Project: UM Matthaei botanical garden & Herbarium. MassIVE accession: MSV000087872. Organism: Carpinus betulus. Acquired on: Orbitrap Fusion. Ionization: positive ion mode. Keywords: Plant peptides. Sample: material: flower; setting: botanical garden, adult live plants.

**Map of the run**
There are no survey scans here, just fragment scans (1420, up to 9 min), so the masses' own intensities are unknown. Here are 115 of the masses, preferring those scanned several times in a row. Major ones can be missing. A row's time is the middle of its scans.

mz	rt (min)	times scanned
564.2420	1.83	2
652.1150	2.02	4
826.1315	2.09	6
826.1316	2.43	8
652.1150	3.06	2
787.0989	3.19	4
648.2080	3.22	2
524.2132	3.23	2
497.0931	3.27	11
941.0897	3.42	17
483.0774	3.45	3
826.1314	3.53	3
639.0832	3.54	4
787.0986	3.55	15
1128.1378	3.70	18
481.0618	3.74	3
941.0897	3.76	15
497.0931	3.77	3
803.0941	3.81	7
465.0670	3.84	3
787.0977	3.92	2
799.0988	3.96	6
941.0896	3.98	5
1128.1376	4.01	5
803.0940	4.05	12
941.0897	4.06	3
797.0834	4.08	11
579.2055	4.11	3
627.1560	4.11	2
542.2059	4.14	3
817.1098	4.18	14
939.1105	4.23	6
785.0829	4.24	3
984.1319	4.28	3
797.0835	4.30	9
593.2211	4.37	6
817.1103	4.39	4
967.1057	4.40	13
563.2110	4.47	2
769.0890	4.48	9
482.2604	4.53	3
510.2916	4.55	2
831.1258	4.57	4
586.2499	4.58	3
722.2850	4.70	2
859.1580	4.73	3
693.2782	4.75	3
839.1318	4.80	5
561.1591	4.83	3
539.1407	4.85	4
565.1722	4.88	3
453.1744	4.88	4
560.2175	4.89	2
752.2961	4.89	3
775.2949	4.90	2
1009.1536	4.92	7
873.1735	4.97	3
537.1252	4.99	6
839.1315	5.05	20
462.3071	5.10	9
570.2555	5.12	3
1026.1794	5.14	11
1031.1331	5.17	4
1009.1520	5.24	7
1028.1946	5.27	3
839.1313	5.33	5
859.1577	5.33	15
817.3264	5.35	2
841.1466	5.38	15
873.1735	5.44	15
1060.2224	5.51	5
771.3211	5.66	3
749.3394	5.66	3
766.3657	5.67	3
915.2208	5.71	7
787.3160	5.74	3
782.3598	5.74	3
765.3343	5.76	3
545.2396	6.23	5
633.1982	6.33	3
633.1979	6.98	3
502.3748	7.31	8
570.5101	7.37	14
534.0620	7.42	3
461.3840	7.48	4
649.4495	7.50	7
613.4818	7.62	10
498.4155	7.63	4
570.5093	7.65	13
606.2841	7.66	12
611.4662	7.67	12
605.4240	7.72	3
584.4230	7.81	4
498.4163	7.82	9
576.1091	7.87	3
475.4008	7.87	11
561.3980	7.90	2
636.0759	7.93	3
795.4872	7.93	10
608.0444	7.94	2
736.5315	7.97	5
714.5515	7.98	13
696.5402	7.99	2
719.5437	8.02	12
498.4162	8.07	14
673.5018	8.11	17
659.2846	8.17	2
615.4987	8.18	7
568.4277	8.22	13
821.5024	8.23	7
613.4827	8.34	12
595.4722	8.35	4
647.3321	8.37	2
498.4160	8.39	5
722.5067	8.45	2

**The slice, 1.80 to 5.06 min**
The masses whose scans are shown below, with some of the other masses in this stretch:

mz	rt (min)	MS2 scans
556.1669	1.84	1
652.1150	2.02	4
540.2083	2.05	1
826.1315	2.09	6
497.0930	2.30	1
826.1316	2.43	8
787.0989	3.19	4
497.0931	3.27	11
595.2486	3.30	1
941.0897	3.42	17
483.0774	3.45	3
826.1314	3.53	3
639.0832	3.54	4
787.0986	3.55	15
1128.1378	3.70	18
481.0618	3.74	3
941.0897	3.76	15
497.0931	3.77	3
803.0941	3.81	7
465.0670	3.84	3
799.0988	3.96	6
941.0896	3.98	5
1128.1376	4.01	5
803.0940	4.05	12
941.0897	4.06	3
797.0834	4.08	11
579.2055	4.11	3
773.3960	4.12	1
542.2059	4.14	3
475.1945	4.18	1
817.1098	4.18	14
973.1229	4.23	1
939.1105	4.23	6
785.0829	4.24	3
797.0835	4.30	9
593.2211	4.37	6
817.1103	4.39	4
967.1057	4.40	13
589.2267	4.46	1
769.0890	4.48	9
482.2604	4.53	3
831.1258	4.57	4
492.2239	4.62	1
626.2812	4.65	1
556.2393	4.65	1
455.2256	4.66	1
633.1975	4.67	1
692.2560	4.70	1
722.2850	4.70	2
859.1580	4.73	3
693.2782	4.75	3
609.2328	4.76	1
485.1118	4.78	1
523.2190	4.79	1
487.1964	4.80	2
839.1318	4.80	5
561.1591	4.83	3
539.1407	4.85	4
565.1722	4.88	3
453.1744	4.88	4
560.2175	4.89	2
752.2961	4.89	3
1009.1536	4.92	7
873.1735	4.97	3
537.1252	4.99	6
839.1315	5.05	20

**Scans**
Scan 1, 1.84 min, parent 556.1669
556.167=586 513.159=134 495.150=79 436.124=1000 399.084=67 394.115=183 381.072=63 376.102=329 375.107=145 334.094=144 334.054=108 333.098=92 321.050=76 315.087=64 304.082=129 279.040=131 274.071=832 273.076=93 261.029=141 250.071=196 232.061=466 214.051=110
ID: Likely formula C24H29NO14 ([M+H]+, ion C24H30NO14+).
Assigned peaks:
- 214.051 = C12H8NO3+
- 232.061 = C12H10NO4+
- 250.071 = C12H12NO5+
- 273.076 = C15H13O5+
- 274.071 = C14H12NO5+
- 304.082 = C15H14NO6+
- 315.087 = C17H15O6+
- 333.098 = C17H17O7+
- 334.054 = C12H14O11+•
- 375.107 = C19H19O8+
- 376.102 = C18H18NO8+
- 394.115 = C18H20NO9+
- 436.124 = C20H22NO10+
- 495.150 = C23H27O12+
- 513.159 = C23H29O13+
- 556.167 = C24H30NO14+ (precursor)

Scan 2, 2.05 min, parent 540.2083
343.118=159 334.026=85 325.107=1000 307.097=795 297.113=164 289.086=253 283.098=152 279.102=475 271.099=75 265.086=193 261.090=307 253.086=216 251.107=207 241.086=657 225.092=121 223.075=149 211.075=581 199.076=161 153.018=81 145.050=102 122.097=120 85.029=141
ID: Likely formula C25H30O12 ([M+NH4]+, ion C25H34NO12+).
Assigned peaks:
- 85.029 = C4H5O2+
- 145.050 = C6H9O4+
- 153.018 = C7H5O4+
- 199.076 = C13H11O2+
- 211.075 = C14H11O2+
- 223.075 = C15H11O2+
- 225.092 = C15H13O2+
- 241.086 = C15H13O3+
- 251.107 = C17H15O2+
- 253.086 = C16H13O3+
- 261.090 = C18H13O2+
- 265.086 = C17H13O3+
- 279.102 = C18H15O3+
- 283.098 = C17H15O4+
- 289.086 = C19H13O3+
- 297.113 = C18H17O4+
- 343.118 = C19H19O6+

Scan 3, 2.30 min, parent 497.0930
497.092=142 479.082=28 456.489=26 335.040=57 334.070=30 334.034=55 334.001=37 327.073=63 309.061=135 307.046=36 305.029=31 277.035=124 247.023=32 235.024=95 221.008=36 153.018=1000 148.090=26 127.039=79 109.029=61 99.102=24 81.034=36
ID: Tentatively 3,4-di-O-galloylquinic acid, O=C(OC1CC(O)(C(=O)O)CC(O)C1OC(=O)c1cc(O)c(O)c(O)c1)c1cc(O)c(O)c(O)c1 or a related isomer (C21H20O14, [M+H]+).
Assigned peaks:
- 109.029 = C6H5O2+
- 127.039 = C6H7O3+
- 153.018 = C7H5O4+
- 235.024 = C11H7O6+
- 277.035 = C13H9O7+
- 309.061 = C14H13O8+
- 327.073 = C14H15O9+
- 335.040 = C15H11O9+
- 497.092 = C21H21O14+ (precursor)

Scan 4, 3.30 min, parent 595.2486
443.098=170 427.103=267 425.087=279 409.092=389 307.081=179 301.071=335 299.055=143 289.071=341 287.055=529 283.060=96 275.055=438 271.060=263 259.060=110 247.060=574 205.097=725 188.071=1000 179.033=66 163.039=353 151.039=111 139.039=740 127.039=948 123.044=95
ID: Fragments with one fitting formula: 139.039 C7H7O3+, 127.039 C6H7O3+, 123.044 C7H7O2+.

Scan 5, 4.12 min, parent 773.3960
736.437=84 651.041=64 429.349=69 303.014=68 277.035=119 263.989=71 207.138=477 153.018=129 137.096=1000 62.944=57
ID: Ion formula probably C38H61O16+. Another ion of the same compound would help confirm this.
Assigned peaks:
- 137.096 = C9H13O+
- 153.018 = C7H5O4+
- 207.138 = C13H19O2+
- 277.035 = C13H9O7+

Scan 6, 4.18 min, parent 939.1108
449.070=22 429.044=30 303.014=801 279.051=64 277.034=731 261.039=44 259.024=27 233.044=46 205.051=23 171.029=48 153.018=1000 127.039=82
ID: Likely formula C41H30O26 ([M+H]+, ion C41H31O26+).
Chance of each structure for C41H30O26 [M+H]+:
- Tellimagrandin II, O=C(OC1OC2COC(=O)c3cc(O)c(O)c(O)c3-c3c(cc(O)c(O)c3O)C(=O)OC2C(OC(=O)c2cc(O)c(O)c(O)c2)C1OC(=O)c1cc(O)c(O)c(O)c1)c1cc(O)c(O)c(O)c1: 0.24
- O=C(OCC1OC(OC(=O)c2cc(O)c(O)c(O)c2)C2OC(=O)c3cc(O)c(O)c(O)c3-c3c(cc(O)c(O)c3O)C(=O)OC2C1OC(=O)c1cc(O)c(O)c(O)c1)c1cc(O)c(O)c(O)c1: 0.03
- something else: 0.73
Assigned peaks:
- 127.039 = C6H7O3+
- 153.018 = C7H5O4+
- 171.029 = C7H7O5+
- 233.044 = C12H9O5+
- 261.039 = C13H9O6+
- 277.034 = C13H9O7+
- 279.051 = C13H11O7+

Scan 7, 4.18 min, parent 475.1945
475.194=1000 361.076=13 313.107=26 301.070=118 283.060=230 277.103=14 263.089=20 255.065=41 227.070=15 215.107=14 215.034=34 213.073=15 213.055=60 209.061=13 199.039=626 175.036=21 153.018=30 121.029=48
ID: Ion formula probably C25H31O9+. A better scan would help confirm this.
Chance of each structure for C25H32O10 [M+H-H2O]+:
- Massonianoside B, COc1cc(C2Oc3c(O)cc(CCCO)cc3C2CO)ccc1OC1OC(C)C(O)C(O)C1O: 0.14
- something else: 0.86
Assigned peaks:
- 121.029 = C7H5O2+
- 153.018 = C7H5O4+
- 199.039 = C12H7O3+
- 213.055 = C13H9O3+
- 215.034 = C12H7O4+
- 255.065 = C15H11O4+
- 283.060 = C16H11O5+
- 301.070 = C16H13O6+
- 313.107 = C18H17O5+
- 475.194 = C25H31O9+ (precursor)

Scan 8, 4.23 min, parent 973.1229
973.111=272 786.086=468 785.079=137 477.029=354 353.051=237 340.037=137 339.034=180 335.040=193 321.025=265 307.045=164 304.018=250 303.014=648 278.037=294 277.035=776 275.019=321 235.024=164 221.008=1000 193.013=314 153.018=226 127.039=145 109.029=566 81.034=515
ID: Fragments with one fitting formula: 127.039 C6H7O3+, 109.029 C6H5O2+, 81.034 C5H5O+.

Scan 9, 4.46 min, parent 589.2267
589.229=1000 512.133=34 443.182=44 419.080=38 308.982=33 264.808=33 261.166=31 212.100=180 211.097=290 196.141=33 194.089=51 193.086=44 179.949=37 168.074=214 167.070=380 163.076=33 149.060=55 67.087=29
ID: Likely formula C28H38O12 ([M+Na]+, ion C28H38NaO12+). Another ion of the same compound would help confirm this.
Assigned peaks:
- 149.060 = C9H9O2+
- 163.076 = C10H11O2+
- 167.070 = C9H11O3+
- 193.086 = C11H13O3+
- 211.097 = C11H15O4+
- 589.229 = C28H38NaO12+ (precursor)

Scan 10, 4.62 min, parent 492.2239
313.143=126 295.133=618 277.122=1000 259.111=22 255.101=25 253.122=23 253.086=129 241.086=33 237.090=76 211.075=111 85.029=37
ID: Likely formula C25H30O9 ([M+NH4]+, ion C25H34NO9+). Much of the strong signal is not assigned to this ion.

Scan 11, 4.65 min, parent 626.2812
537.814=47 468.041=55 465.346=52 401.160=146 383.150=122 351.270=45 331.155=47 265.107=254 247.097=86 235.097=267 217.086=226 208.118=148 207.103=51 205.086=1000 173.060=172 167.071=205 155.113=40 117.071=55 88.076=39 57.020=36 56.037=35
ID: Likely formula C30H40O13 ([M+NH4]+, ion C30H44NO13+). Likely class: Lignan glycosides.
Assigned peaks:
- 117.071 = C9H9+
- 167.071 = C9H11O3+
- 173.060 = C11H9O2+
- 205.086 = C12H13O3+
- 207.103 = C12H15O3+
- 208.118 = C8H18NO5+
- 217.086 = C13H13O3+
- 235.097 = C13H15O4+
- 247.097 = C14H15O4+
- 265.107 = C14H17O5+
- 331.155 = C19H23O5+
- 351.270 = C25H35O+
- 401.160 = C22H25O7+

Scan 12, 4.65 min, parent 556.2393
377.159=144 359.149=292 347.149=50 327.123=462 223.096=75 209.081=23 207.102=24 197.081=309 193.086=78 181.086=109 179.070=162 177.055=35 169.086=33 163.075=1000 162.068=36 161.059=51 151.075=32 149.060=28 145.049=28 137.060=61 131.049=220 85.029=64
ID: Likely formula C26H34O12 ([M+NH4]+, ion C26H38NO12+).
Assigned peaks:
- 85.029 = C4H5O2+
- 131.049 = C9H7O+
- 137.060 = C8H9O2+
- 161.059 = C10H9O2+
- 163.075 = C10H11O2+
- 179.070 = C10H11O3+
- 181.086 = C10H13O3+
- 193.086 = C11H13O3+
- 197.081 = C10H13O4+
- 223.096 = C12H15O4+
- 347.149 = C19H23O6+
- 359.149 = C20H23O6+
- 377.159 = C20H25O7+

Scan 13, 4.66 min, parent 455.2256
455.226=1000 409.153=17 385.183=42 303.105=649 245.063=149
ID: Likely formula C21H36O9 ([M+Na]+, ion C21H36NaO9+).
Assigned peaks:
- 245.063 = C8H14NaO7+
- 303.105 = C11H20NaO8+
- 385.183 = C17H30NaO8+
- 455.226 = C21H36NaO9+ (precursor)

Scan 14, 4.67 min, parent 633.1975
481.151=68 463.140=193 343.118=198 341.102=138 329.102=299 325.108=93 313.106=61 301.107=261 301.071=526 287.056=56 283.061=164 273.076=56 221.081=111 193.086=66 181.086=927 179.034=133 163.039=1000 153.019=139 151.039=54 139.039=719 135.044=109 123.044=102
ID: Likely formula C34H32O12 ([M+H]+, ion C34H33O12+).
Assigned peaks:
- 123.044 = C7H7O2+
- 135.044 = C8H7O2+
- 139.039 = C7H7O3+
- 151.039 = C8H7O3+
- 153.019 = C7H5O4+
- 163.039 = C9H7O3+
- 179.034 = C9H7O4+
- 181.086 = C10H13O3+
- 193.086 = C11H13O3+
- 221.081 = C12H13O4+
- 273.076 = C15H13O5+
- 283.061 = C16H11O5+
- 287.056 = C15H11O6+
- 301.071 = C16H13O6+
- 301.107 = C17H17O5+
- 313.106 = C18H17O5+
- 325.108 = C19H17O5+
- 329.102 = C18H17O6+
- 341.102 = C19H17O6+
- 343.118 = C19H19O6+
- 463.140 = C26H23O8+
- 481.151 = C26H25O9+

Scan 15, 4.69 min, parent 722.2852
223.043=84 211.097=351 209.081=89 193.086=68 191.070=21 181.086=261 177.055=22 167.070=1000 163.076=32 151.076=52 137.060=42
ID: Ranked ion formulas (unconfirmed): C31H48NO18+, score 0.85. The first would be C31H44O18 as [M+NH4]+. Assuming C31H48NO18+: fragments: 211.097 C11H15O4+, 209.081 C11H13O4+, 193.086 C11H13O3+, 181.086 C10H13O3+, 167.070 C9H11O3+, 151.076 C9H11O2+, 137.060 C8H9O2+.

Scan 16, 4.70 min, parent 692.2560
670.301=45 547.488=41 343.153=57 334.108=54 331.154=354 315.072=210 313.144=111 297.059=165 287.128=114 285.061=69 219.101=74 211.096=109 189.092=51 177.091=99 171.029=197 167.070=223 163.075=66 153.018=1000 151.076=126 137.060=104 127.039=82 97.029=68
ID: Likely formula C33H38O15 ([M+NH4]+, ion C33H42NO15+).
Assigned peaks:
- 97.029 = C5H5O2+
- 127.039 = C6H7O3+
- 137.060 = C8H9O2+
- 151.076 = C9H11O2+
- 153.018 = C7H5O4+
- 163.075 = C10H11O2+
- 167.070 = C9H11O3+
- 171.029 = C7H7O5+
- 177.091 = C11H13O2+
- 211.096 = C11H15O4+
- 219.101 = C13H15O3+
- 285.061 = C12H13O8+
- 287.128 = C17H19O4+
- 297.059 = C13H13O8+
- 313.144 = C19H21O4+
- 315.072 = C13H15O9+
- 331.154 = C19H23O5+
- 334.108 = C20H16NO4+
- 343.153 = C20H23O5+

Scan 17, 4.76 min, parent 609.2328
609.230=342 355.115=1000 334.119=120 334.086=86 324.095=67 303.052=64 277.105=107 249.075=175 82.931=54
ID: Likely formula C31H38O11 ([M+Na]+, ion C31H38NaO11+).
Assigned peaks:
- 249.075 = C13H13O5+
- 277.105 = C13H18NaO5+
- 355.115 = C18H20NaO6+
- 609.230 = C31H38NaO11+ (precursor)

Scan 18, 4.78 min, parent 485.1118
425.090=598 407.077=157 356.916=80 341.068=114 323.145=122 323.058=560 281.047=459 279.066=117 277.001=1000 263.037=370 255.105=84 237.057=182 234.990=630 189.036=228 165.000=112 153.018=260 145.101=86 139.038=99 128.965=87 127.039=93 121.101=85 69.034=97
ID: Precursor loses C2H4O2 to 425.090, C6H10O5 to 323.058. Fragments with one fitting formula: 145.101 C11H13+, 127.039 C6H7O3+, 121.101 C9H13+, 69.034 C4H5O+.

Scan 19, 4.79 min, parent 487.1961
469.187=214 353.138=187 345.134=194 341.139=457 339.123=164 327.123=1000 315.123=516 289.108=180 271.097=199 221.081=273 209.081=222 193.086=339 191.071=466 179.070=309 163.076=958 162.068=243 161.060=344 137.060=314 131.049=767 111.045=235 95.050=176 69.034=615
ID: Composition C26H31O9+; not identified further.
Assigned peaks:
- 69.034 = C4H5O+
- 95.050 = C6H7O+
- 111.045 = C6H7O2+
- 131.049 = C9H7O+
- 137.060 = C8H9O2+
- 161.060 = C10H9O2+
- 162.068 = C10H10O2+•
- 163.076 = C10H11O2+
- 179.070 = C10H11O3+
- 191.071 = C11H11O3+
- 193.086 = C11H13O3+
- 209.081 = C11H13O4+
- 221.081 = C12H13O4+
- 271.097 = C16H15O4+
- 289.108 = C16H17O5+
- 315.123 = C18H19O5+
- 327.123 = C19H19O5+
- 339.123 = C20H19O5+
- 341.139 = C20H21O5+
- 345.134 = C19H21O6+
- 353.138 = C21H21O5+
- 469.187 = C26H29O8+

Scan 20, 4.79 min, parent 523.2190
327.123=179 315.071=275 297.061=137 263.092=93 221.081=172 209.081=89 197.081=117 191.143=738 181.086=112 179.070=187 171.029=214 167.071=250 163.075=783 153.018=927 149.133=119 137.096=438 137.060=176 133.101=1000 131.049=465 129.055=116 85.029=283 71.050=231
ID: Likely formula C26H34O11 ([M+H]+, ion C26H35O11+).
Chance of each structure for C26H34O11 [M+H]+:
- CC1=CC(=O)CC(C)(C)C1C=CC(C)OC1OC(COC(=O)c2cc(O)c(O)c(O)c2)C(O)C(O)C1O: 0.12
- something else: 0.88
Assigned peaks:
- 71.050 = C4H7O+
- 85.029 = C4H5O2+
- 129.055 = C6H9O3+
- 131.049 = C9H7O+
- 133.101 = C10H13+
- 137.060 = C8H9O2+
- 137.096 = C9H13O+
- 149.133 = C11H17+
- 153.018 = C7H5O4+
- 163.075 = C10H11O2+
- 167.071 = C9H11O3+
- 171.029 = C7H7O5+
- 179.070 = C10H11O3+
- 181.086 = C10H13O3+
- 191.143 = C13H19O+
- 197.081 = C10H13O4+
- 209.081 = C11H13O4+
- 221.081 = C12H13O4+
- 263.092 = C14H15O5+
- 297.061 = C13H13O8+
- 315.071 = C13H15O9+
- 327.123 = C19H19O5+

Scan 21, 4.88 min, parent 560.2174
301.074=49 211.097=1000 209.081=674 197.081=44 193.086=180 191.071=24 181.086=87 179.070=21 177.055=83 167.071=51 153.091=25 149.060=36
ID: Ion formula probably C25H38NO11S+. Another ion of the same compound would help confirm this.
Assigned peaks:
- 167.071 = C9H11O3+
- 177.055 = C10H9O3+
- 181.086 = C10H13O3+
- 193.086 = C11H13O3+
- 197.081 = C10H13O4+
- 209.081 = C11H13O4+
- 211.097 = C11H15O4+
- 301.074 = C13H17O6S+

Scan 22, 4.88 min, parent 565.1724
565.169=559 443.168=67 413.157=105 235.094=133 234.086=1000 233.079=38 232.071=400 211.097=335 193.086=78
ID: Likely formula C25H34O11S ([M+Na]+, ion C25H34NaO11S+).
Assigned peaks:
- 193.086 = C11H13O3+
- 211.097 = C11H15O4+
- 232.071 = C11H13NaO4+•
- 234.086 = C11H15NaO4+•
- 235.094 = C11H16NaO4+
- 413.157 = C21H26NaO7+
- 565.169 = C25H34NaO11S+ (precursor)

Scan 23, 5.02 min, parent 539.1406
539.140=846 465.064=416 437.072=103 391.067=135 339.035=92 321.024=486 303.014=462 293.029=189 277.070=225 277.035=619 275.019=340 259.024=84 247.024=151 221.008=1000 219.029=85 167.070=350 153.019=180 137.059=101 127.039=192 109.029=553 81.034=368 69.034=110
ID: Ranked ion formulas (unconfirmed): C24H27O14+, score 0.88. The first would be C24H26O14 as [M+H]+. Assuming C24H27O14+: assigned product ions: 437.072 C19H17O12+, 391.067 C18H15O10+, 339.035 C14H11O10+, 321.024 C14H9O9+, 293.029 C13H9O8+, 277.070 C14H13O6+, 277.035 C13H9O7+, 275.019 C13H7O7+, 259.024 C13H7O6+, 247.024 C12H7O6+, 219.029 C11H7O5+, 167.070 C9H11O3+, 153.019 C7H5O4+, 137.059 C8H9O2+, 127.039 C6H7O3+, 109.029 C6H5O2+, 81.034 C5H5O+, 69.034 C4H5O+.

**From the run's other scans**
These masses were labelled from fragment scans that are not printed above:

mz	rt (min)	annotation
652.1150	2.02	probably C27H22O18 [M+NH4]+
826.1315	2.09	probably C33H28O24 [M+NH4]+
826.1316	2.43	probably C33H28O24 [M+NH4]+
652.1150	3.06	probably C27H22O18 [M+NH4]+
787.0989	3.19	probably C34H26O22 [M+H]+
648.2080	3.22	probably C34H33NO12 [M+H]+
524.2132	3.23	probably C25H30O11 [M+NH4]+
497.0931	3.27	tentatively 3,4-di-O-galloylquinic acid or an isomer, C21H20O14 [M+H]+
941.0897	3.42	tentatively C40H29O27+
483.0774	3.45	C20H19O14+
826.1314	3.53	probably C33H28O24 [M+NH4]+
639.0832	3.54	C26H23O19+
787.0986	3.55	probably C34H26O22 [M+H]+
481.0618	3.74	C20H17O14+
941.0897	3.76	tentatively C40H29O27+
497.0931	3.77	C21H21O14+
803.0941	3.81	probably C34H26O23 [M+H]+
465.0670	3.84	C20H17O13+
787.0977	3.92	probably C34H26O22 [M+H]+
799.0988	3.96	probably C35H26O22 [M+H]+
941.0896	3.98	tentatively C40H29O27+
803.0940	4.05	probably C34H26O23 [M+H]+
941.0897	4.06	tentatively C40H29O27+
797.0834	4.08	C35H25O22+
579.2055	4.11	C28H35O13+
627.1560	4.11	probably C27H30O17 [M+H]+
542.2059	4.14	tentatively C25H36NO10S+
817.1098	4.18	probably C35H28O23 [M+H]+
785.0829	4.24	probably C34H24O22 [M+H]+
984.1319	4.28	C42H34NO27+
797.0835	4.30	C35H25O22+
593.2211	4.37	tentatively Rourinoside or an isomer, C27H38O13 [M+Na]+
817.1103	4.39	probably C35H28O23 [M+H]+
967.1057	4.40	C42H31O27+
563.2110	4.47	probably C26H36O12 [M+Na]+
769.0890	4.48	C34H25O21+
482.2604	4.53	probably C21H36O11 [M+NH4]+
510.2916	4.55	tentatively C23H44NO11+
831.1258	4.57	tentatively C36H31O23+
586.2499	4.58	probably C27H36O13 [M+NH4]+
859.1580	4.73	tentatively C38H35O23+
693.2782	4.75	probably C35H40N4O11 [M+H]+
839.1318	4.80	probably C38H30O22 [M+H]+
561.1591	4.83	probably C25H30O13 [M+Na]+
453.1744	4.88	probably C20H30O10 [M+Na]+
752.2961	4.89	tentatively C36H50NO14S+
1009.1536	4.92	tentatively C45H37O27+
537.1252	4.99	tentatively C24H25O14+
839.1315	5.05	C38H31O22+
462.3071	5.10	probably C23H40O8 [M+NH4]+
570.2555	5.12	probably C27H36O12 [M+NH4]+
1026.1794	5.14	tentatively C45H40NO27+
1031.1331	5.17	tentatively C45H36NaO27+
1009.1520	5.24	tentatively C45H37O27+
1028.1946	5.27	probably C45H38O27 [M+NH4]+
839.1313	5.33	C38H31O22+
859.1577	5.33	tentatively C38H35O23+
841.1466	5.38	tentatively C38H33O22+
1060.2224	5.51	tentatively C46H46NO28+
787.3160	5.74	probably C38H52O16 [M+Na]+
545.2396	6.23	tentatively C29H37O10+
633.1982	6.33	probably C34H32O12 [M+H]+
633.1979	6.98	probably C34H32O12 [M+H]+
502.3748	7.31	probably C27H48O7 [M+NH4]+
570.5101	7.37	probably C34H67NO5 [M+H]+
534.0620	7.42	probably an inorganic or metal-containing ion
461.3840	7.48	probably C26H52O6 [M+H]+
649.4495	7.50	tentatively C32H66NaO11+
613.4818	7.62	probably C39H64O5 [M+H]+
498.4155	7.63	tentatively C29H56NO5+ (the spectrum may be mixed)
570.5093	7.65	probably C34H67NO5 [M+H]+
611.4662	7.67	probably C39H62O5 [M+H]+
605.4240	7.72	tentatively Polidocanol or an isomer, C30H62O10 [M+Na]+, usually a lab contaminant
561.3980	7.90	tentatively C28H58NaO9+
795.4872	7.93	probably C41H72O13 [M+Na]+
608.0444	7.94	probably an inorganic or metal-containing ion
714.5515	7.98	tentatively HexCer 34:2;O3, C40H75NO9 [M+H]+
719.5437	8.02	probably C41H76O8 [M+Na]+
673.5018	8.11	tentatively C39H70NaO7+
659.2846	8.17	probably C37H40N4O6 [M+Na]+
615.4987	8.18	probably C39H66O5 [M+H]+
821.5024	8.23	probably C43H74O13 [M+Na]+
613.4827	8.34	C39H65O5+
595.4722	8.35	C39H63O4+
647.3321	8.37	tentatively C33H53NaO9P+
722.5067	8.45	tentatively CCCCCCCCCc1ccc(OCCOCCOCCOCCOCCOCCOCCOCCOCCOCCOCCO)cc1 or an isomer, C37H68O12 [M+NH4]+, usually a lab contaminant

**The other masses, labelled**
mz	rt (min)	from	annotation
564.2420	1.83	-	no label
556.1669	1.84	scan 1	probably C24H29NO14 [M+H]+
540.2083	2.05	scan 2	probably C25H30O12 [M+NH4]+
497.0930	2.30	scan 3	tentatively 3,4-di-O-galloylquinic acid or an isomer, C21H20O14 [M+H]+
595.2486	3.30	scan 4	no label
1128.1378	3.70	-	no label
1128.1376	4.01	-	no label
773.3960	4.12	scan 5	tentatively C38H61O16+
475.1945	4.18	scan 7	tentatively C25H31O9+
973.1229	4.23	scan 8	no label
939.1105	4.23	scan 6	probably C41H30O26 [M+H]+
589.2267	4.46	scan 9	probably C28H38O12 [M+Na]+
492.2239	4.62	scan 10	probably C25H30O9 [M+NH4]+ (the spectrum may be mixed)
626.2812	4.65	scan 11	probably C30H40O13 [M+NH4]+
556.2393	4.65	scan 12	probably C26H34O12 [M+NH4]+
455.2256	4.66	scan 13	probably C21H36O9 [M+Na]+
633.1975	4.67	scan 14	probably C34H32O12 [M+H]+
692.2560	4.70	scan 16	probably C33H38O15 [M+NH4]+
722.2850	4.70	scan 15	no label
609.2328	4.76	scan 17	probably C31H38O11 [M+Na]+
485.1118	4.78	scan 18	no label
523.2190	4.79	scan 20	probably C26H34O11 [M+H]+
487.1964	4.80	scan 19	C26H31O9+
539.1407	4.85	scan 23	no label
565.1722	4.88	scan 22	probably C25H34O11S [M+Na]+
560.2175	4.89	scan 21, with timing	probably [M+NH4]+ of the molecule that gives 565.1722 (C25H34O11S)
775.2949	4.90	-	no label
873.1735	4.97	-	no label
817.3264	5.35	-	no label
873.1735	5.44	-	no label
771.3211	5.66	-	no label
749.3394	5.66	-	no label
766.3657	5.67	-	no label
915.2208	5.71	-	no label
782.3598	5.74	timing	probably [M+NH4]+ of the molecule that gives 787.3160 (C38H52O16)
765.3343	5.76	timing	probably [M+H]+ of the molecule that gives 787.3160 (C38H52O16)
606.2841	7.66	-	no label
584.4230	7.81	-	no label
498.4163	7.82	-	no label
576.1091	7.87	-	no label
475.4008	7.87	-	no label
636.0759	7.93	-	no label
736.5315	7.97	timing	probably [M+Na]+ of the molecule that gives 714.5515 (tentatively HexCer 34:2;O3)
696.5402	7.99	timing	probably [M+H-H2O]+ of the molecule that gives 714.5515 (tentatively HexCer 34:2;O3)
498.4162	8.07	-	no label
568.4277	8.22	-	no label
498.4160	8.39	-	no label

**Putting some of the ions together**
- At 4.88 min, 2 masses probably come from one molecule, C25H34O11S: 565.1722 [M+Na]+ and 560.2175 [M+NH4]+.
- At 5.74 min, 3 masses probably come from one molecule, C38H52O16: 787.3160 [M+Na]+, 765.3343 [M+H]+ and 782.3598 [M+NH4]+.
- At 7.98 min, 3 masses probably come from one molecule, tentatively HexCer 34:2;O3 (C40H75NO9): 714.5515 [M+H]+, 736.5315 [M+Na]+ and 696.5402 [M+H-H2O]+.